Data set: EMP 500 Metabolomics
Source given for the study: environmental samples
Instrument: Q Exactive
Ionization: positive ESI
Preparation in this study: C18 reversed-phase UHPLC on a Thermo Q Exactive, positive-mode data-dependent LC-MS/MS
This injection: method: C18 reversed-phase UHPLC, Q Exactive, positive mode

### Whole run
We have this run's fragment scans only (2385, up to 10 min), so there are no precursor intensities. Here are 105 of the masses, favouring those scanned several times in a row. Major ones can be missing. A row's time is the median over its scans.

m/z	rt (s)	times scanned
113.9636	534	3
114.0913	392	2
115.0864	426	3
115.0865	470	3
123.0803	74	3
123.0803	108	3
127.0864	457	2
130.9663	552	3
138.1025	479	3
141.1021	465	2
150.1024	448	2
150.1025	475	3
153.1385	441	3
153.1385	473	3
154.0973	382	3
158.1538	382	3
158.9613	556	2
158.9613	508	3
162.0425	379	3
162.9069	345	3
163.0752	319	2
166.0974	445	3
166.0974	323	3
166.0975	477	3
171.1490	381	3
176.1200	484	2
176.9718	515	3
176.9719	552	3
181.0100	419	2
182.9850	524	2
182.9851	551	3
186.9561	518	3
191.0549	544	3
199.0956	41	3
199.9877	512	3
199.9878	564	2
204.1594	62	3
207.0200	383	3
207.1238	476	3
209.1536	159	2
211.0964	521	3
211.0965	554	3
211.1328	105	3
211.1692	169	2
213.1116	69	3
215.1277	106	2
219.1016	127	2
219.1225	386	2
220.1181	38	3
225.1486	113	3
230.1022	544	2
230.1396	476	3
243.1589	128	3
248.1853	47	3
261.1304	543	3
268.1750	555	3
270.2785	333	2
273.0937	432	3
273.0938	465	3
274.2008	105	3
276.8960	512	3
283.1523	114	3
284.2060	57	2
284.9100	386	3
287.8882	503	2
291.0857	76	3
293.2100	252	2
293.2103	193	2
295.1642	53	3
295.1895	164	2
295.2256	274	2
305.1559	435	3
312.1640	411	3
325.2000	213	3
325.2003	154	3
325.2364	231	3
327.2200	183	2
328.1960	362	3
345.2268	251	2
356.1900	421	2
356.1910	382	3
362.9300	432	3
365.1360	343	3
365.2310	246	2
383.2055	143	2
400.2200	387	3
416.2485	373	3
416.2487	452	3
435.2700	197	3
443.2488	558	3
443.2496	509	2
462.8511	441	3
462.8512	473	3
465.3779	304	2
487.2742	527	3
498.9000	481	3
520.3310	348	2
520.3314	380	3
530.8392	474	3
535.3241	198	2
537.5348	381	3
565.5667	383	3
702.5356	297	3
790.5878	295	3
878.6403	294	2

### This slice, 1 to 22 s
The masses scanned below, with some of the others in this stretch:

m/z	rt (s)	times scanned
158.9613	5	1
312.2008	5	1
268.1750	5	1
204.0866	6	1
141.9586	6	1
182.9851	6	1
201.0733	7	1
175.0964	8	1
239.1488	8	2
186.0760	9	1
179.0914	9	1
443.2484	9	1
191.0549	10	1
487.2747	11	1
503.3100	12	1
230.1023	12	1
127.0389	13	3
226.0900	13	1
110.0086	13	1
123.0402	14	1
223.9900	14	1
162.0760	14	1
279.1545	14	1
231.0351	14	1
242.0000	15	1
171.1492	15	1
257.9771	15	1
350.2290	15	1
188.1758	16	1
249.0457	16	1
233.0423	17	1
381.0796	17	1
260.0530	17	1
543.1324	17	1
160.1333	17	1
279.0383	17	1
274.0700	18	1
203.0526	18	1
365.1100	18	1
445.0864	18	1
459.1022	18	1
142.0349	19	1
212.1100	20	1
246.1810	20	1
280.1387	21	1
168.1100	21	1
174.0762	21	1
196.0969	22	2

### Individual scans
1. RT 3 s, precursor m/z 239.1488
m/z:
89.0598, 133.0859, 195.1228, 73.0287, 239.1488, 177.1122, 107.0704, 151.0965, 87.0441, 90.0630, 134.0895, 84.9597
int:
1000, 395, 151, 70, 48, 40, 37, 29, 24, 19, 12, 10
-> Ion formula C10H23O6+; adduct and structure open. Possibly formed in the source.
Peaks:
  73.0287 = C3H5O2+
  89.0598 = C4H9O2+ (loss of C6H14O4)
  133.0859 = C6H13O3+ (loss of C4H10O3)
  195.1228 = C8H19O5+ (loss of C2H4O)
  239.1488 = precursor

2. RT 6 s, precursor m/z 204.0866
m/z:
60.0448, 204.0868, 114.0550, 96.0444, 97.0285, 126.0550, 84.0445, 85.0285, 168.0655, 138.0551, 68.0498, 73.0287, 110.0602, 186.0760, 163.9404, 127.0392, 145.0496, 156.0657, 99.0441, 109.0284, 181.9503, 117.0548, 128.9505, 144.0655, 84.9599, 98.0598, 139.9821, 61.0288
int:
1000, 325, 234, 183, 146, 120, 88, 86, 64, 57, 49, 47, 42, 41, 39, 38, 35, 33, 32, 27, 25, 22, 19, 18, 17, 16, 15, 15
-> Level 3: related to the [M+H-H2O]+ ion of Glucosamine, NC1C(O)OC(CO)C(O)C1O, with +C2H2O (+42.0106 Da). That gives C8H14NO5+. The formula is firmer than the structure.
Peaks:
  60.0448 = C2H6NO+ (loss of C6H8O4)
  61.0288 = C2H5O2+ (loss of C6H9NO3)
  68.0498 = C4H6N+ (loss of C4H8O5)
  73.0287 = C3H5O2+ (loss of C5H9NO3)
  84.0445 = C4H6NO+ (loss of C4H8O4)
  85.0285 = C4H5O2+ (loss of C4H9NO3)
  96.0444 = C5H6NO+ (loss of C3H8O4)
  97.0285 = C5H5O2+ (loss of C3H9NO3)
  98.0598 = C5H8NO+ (loss of C3H6O4)
  99.0441 = C5H7O2+ (loss of C3H7NO3)
  109.0284 = C6H5O2+
  110.0602 = C6H8NO+ (loss of C2H6O4)
  114.0550 = C5H8NO2+ (loss of C3H6O3)
  126.0550 = C6H8NO2+ (loss of C2H6O3)
  127.0392 = C6H7O3+ (loss of C2H7NO2)
  138.0551 = C7H8NO2+
  144.0655 = C6H10NO3+ (loss of C2H4O2)
  145.0496 = C6H9O4+ (loss of C2H5NO)
  156.0657 = C7H10NO3+ (loss of CH4O2)
  168.0655 = C8H10NO3+ (loss of 2 H2O)
  186.0760 = C8H12NO4+ (loss of H2O)
  204.0868 = precursor

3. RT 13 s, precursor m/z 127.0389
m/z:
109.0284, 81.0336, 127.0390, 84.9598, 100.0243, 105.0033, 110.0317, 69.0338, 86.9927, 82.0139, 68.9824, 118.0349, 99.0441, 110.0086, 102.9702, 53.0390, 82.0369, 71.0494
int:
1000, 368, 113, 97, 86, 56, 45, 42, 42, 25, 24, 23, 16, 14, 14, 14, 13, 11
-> Ion formula C6H7O3+; adduct and structure open.
Peaks:
  69.0338 = C4H5O+ (loss of C2H2O2)
  81.0336 = C5H5O+ (loss of CH2O2)
  109.0284 = C6H5O2+ (loss of H2O)
  127.0390 = precursor

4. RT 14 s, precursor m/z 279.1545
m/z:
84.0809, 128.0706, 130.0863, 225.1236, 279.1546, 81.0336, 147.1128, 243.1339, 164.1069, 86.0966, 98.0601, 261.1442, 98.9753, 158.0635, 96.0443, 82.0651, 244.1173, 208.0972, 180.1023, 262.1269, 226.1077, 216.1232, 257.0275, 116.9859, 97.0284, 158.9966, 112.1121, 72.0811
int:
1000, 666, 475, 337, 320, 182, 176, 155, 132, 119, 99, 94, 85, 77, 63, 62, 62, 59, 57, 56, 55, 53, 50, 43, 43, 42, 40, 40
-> Likely formula C11H22N2O6 ([M+H]+, ion C11H23N2O6+).
Peaks:
  81.0336 = C5H5O+
  82.0651 = C5H8N+ (loss of C6H15NO6)
  84.0809 = C5H10N+ (loss of C6H13NO6)
  86.0966 = C5H12N+ (loss of C6H11NO6)
  96.0443 = C5H6NO+
  97.0284 = C5H5O2+
  98.0601 = C5H8NO+ (loss of C6H15NO5)
  112.1121 = C7H14N+ (loss of C4H9NO6)
  128.0706 = C6H10NO2+ (loss of C5H13NO4)
  130.0863 = C6H12NO2+ (loss of C5H11NO4)
  147.1128 = C6H15N2O2+ (loss of C5H8O4)
  164.1069 = C10H14NO+
  180.1023 = C10H14NO2+
  208.0972 = C11H14NO3+
  216.1232 = C10H18NO4+ (loss of CH5NO2)
  225.1236 = C11H17N2O3+ (loss of 3 H2O)
  226.1077 = C11H16NO4+ (loss of 2 H2O + NH3)
  243.1339 = C11H19N2O4+ (loss of 2 H2O)
  244.1173 = C11H18NO5+ (loss of H2O + NH3)
  261.1442 = C11H21N2O5+ (loss of H2O)
  262.1269 = C11H20NO6+ (loss of NH3)
  279.1546 = precursor
Structure candidates for C11H22N2O6 [M+H]+, most likely first:
  NC(CCCCNCC(=O)C(O)C(O)CO)C(=O)O (40%)
  NC(CCCCNCC1(O)OCC(O)C1O)C(=O)O (23%)
  other (37%)

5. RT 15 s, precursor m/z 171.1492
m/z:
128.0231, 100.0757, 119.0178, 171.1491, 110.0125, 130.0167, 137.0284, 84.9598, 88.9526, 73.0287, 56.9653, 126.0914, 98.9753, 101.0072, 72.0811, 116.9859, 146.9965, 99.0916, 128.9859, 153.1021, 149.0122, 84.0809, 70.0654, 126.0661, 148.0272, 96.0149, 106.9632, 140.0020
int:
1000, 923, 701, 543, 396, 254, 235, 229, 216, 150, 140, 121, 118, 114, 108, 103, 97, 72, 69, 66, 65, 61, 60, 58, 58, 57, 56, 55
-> Ion formula probably C9H19N2O+. A better scan would help confirm this. Much of the strong signal is not assigned to this ion.

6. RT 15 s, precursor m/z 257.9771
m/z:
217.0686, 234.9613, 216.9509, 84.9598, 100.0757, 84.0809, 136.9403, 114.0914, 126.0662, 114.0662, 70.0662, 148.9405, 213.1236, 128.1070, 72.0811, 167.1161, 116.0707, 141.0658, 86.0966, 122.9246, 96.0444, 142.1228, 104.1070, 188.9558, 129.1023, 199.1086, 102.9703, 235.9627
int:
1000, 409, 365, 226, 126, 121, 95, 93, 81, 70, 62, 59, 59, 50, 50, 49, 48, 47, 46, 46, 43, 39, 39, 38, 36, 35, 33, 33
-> Likely inorganic or metal-containing ion. A better scan would help confirm this.

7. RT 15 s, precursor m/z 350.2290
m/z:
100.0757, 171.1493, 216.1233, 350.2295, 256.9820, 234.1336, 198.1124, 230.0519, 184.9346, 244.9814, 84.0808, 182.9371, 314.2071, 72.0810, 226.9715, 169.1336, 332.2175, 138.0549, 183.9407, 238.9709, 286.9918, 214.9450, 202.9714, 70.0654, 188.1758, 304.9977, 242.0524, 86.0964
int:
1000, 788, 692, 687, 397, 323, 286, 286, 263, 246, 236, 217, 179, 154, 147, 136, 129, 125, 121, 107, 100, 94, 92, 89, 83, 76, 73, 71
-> Likely formula C15H31N3O6 ([M+H]+, ion C15H32N3O6+).
Peaks:
  70.0654 = C4H8N+
  72.0810 = C4H10N+
  84.0808 = C5H10N+
  86.0964 = C5H12N+
  100.0757 = C5H10NO+
  138.0549 = C7H8NO2+
  169.1336 = C9H17N2O+ (loss of C6H15NO5)
  171.1493 = C9H19N2O+ (loss of C6H13NO5)
  188.1758 = C9H22N3O+ (loss of C6H10O5)
  216.1233 = C10H18NO4+ (loss of C5H14N2O2)
  234.1336 = C10H20NO5+ (loss of C5H12N2O)
  314.2071 = C15H28N3O4+ (loss of 2 H2O)
  332.2175 = C15H30N3O5+ (loss of H2O)
  350.2295 = precursor

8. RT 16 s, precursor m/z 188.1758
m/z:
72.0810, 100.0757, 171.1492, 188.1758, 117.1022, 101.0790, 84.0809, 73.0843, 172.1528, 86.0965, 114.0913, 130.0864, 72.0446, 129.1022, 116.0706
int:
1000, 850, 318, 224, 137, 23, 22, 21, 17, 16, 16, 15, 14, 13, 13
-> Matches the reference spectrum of N1-Acetylspermidine. Formula C9H21N3O, ion [M+H]+, structure CC(=O)NCCCNCCCCN.
Peaks:
  72.0446 = C3H6NO+ (loss of C6H16N2)
  72.0810 = C4H10N+ (*CCCCN)
  84.0809 = C5H10N+ (loss of C4H12N2O)
  86.0965 = C5H12N+ (loss of C4H10N2O)
  100.0757 = C5H10NO+ (*CCCNC(C)=O)
  114.0913 = C6H12NO+ (loss of C3H10N2)
  117.1022 = C5H13N2O+ (*NCCCNC(C)=O)
  129.1022 = C6H13N2O+ (*CNCCCNC(C)=O)
  171.1492 = C9H19N2O+ (loss of NH3)
  188.1758 = precursor

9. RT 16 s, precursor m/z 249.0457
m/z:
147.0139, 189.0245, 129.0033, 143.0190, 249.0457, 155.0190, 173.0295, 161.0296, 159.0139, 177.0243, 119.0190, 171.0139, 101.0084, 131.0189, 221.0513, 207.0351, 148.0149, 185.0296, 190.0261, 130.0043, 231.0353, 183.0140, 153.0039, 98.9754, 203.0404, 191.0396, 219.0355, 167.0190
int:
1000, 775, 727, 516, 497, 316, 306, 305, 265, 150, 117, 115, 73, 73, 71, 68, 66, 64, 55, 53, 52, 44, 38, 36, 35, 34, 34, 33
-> Formula candidates: C6H9N4O7+ 0.28. Precursor loses C2H4O2 to 189.0245.

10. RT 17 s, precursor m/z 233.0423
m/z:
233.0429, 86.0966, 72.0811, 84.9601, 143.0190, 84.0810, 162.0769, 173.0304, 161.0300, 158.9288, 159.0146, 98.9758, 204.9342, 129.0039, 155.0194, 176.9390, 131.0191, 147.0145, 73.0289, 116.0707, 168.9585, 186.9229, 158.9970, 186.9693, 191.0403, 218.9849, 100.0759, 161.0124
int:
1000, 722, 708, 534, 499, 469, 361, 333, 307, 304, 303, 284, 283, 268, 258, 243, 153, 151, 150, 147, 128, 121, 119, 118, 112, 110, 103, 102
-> By mass alone: 116.0707 C5H10NO2+, 100.0759 C5H10NO+, 84.0810 C5H10N+, 73.0289 C3H5O2+, 72.0811 C4H10N+. Often a marker: 84.0810 (lysine or pipecolate immonium); isomers are possible.

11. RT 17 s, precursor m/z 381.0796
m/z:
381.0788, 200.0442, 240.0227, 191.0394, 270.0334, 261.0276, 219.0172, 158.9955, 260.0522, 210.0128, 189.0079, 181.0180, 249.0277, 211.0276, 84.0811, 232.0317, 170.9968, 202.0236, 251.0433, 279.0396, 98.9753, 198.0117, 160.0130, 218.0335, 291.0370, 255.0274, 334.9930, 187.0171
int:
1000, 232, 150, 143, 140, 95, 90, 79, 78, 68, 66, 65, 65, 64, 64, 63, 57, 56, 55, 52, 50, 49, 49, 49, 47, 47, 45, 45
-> By mass alone: 84.0811 C5H10N+. Often a marker: 84.0811 (lysine or pipecolate immonium); isomers are possible.

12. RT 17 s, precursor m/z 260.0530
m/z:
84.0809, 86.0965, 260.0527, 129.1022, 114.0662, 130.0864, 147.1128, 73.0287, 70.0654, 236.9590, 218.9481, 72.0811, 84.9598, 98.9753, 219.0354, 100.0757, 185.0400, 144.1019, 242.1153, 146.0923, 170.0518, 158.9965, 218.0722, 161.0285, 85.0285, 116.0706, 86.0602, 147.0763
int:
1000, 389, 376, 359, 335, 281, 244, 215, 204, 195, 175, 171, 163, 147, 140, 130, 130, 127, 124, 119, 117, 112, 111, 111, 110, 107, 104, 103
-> Ion formula probably C6H15NO8P+. The call may need more than this one scan.

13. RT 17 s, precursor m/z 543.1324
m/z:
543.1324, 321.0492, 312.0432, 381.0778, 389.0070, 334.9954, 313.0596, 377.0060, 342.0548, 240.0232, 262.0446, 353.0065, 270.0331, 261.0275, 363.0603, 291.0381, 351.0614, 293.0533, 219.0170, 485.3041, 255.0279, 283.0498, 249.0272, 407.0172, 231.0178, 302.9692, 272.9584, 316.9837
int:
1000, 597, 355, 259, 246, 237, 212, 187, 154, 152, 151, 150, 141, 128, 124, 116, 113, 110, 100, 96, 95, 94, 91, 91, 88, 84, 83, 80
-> Ion formula C21H28NaO15+; adduct and structure open. A better scan would help confirm this.

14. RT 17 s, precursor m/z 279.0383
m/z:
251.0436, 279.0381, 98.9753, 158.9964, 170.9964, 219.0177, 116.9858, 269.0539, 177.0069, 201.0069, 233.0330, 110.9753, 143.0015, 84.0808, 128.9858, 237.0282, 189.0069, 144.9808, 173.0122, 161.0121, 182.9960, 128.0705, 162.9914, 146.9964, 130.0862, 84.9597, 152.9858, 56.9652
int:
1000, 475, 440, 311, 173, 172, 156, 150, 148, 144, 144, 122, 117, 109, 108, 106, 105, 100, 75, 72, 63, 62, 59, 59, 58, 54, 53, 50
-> Probably not a sample metabolite as such: calcium adduct ion, CaC8H15O8+.

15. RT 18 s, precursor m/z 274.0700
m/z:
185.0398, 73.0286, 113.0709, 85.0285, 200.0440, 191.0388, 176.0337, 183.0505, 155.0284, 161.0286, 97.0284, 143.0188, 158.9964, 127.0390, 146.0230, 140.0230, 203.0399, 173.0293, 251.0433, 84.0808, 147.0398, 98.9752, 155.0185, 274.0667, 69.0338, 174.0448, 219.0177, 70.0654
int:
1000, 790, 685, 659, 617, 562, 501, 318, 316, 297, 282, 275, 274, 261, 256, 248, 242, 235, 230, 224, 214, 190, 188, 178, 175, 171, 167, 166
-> By mass alone: 113.0709 C5H9N2O+, 85.0285 C4H5O2+, 84.0808 C5H10N+, 73.0286 C3H5O2+, 70.0654 C4H8N+, 69.0338 C4H5O+. Often a marker: 84.0808 (lysine or pipecolate immonium), 70.0654 (proline immonium); isomers are possible.

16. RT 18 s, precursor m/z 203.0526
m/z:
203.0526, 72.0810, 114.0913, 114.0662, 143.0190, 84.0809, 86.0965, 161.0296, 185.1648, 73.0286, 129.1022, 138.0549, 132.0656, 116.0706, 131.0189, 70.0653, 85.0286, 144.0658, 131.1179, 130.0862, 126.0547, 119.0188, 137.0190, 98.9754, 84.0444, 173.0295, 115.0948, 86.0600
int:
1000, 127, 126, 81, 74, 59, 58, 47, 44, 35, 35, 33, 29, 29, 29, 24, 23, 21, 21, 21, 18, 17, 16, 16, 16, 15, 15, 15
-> By mass alone: 84.0444 C4H6NO+, 73.0286 C3H5O2+.

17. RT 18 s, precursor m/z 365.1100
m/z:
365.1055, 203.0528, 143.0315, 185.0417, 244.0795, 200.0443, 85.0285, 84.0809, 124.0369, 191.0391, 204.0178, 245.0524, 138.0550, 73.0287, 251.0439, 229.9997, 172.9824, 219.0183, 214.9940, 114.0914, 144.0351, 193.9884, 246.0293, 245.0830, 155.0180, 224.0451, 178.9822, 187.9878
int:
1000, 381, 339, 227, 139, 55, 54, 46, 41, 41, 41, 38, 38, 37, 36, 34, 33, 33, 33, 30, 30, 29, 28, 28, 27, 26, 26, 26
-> By mass alone: 85.0285 C4H5O2+, 84.0809 C5H10N+, 73.0287 C3H5O2+.

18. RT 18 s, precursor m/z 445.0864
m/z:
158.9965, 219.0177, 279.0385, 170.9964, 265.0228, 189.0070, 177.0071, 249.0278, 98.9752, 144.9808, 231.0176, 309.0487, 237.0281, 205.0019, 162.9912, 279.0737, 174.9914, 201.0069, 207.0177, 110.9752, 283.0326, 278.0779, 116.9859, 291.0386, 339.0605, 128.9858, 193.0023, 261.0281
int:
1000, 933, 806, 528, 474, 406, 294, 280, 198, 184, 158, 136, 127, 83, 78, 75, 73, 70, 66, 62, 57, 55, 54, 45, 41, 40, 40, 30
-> Formula candidates: C11H27O14P2+ 0.16. Precursor loses C6H12O6 to 265.0228.

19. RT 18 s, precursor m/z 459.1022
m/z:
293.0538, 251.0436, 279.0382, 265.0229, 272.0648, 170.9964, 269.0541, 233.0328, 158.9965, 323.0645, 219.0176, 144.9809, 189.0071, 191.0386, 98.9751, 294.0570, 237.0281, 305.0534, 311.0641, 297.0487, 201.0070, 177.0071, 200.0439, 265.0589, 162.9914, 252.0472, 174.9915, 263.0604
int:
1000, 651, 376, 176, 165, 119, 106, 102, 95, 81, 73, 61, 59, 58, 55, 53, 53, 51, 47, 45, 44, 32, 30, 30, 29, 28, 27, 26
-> Formula candidates: C12H29O14P2+ 0.13. Precursor loses C6H12O6 to 279.0382.

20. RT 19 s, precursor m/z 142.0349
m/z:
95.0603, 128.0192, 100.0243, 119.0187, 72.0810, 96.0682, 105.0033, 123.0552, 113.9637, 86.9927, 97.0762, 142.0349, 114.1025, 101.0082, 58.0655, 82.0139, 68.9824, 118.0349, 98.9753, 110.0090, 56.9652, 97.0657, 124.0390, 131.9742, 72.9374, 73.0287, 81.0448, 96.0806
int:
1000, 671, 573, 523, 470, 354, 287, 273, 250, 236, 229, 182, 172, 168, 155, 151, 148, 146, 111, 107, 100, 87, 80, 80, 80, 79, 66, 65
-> Probably not a sample metabolite as such: magnesium adduct ion, MgC4H8NO3+.

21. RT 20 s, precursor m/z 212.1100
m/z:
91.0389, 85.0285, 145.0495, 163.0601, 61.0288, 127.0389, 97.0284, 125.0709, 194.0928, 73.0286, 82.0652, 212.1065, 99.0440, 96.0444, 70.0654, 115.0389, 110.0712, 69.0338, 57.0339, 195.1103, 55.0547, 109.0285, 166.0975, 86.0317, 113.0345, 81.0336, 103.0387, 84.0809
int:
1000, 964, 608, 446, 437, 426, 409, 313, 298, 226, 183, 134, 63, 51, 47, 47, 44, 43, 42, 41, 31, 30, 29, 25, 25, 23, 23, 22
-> By mass alone: 82.0652 C5H8N+.

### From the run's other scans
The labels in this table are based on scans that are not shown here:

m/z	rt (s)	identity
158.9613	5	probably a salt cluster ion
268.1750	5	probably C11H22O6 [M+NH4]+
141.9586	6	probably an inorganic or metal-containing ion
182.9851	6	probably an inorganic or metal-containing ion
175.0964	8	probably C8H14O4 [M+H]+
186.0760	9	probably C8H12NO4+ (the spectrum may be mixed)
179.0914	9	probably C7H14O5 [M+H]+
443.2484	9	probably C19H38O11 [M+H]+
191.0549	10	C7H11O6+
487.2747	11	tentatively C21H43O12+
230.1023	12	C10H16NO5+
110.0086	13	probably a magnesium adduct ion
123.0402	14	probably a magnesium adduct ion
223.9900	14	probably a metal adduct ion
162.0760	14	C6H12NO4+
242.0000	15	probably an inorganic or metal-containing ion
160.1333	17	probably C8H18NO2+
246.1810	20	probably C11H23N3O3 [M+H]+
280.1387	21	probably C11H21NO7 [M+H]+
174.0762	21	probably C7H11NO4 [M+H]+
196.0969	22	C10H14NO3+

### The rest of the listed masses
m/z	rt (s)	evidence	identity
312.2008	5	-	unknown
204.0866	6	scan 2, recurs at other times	C8H14NO5+ (perhaps background, or a peak's tail)
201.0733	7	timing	probably [M+Na]+ of the molecule that gives 179.0914 (C7H14O5)
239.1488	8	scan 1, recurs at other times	C10H23O6+ (perhaps background, or a peak's tail)
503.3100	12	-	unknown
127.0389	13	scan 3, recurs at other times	C6H7O3+ (perhaps background, or a peak's tail)
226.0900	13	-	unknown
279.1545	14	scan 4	probably C11H22N2O6 [M+H]+
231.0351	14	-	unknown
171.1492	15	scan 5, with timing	probably [M+H-NH3]+ of the molecule that gives 188.1758 (putatively N1-Acetylspermidine)
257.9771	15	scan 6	probably an inorganic or metal-containing ion
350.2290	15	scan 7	probably C15H31N3O6 [M+H]+
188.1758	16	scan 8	putatively N1-Acetylspermidine, C9H21N3O [M+H]+
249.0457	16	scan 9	unknown
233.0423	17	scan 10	unknown
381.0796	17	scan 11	unknown
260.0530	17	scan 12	tentatively C6H15NO8P+
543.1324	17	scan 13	probably C21H28NaO15+
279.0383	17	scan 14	probably a calcium adduct ion
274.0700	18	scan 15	unknown
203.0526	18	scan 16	unknown
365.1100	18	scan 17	unknown
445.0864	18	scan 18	unknown
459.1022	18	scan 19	unknown
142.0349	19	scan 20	probably a magnesium adduct ion
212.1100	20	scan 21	unknown
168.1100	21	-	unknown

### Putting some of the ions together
- At 9 s, 2 masses probably come from one molecule, C7H14O5: 179.0914 [M+H]+ and 201.0733 [M+Na]+.
- At 16 s, 2 masses probably come from one molecule, putatively N1-Acetylspermidine (C9H21N3O): 188.1758 [M+H]+ and 171.1492 [M+H-NH3]+.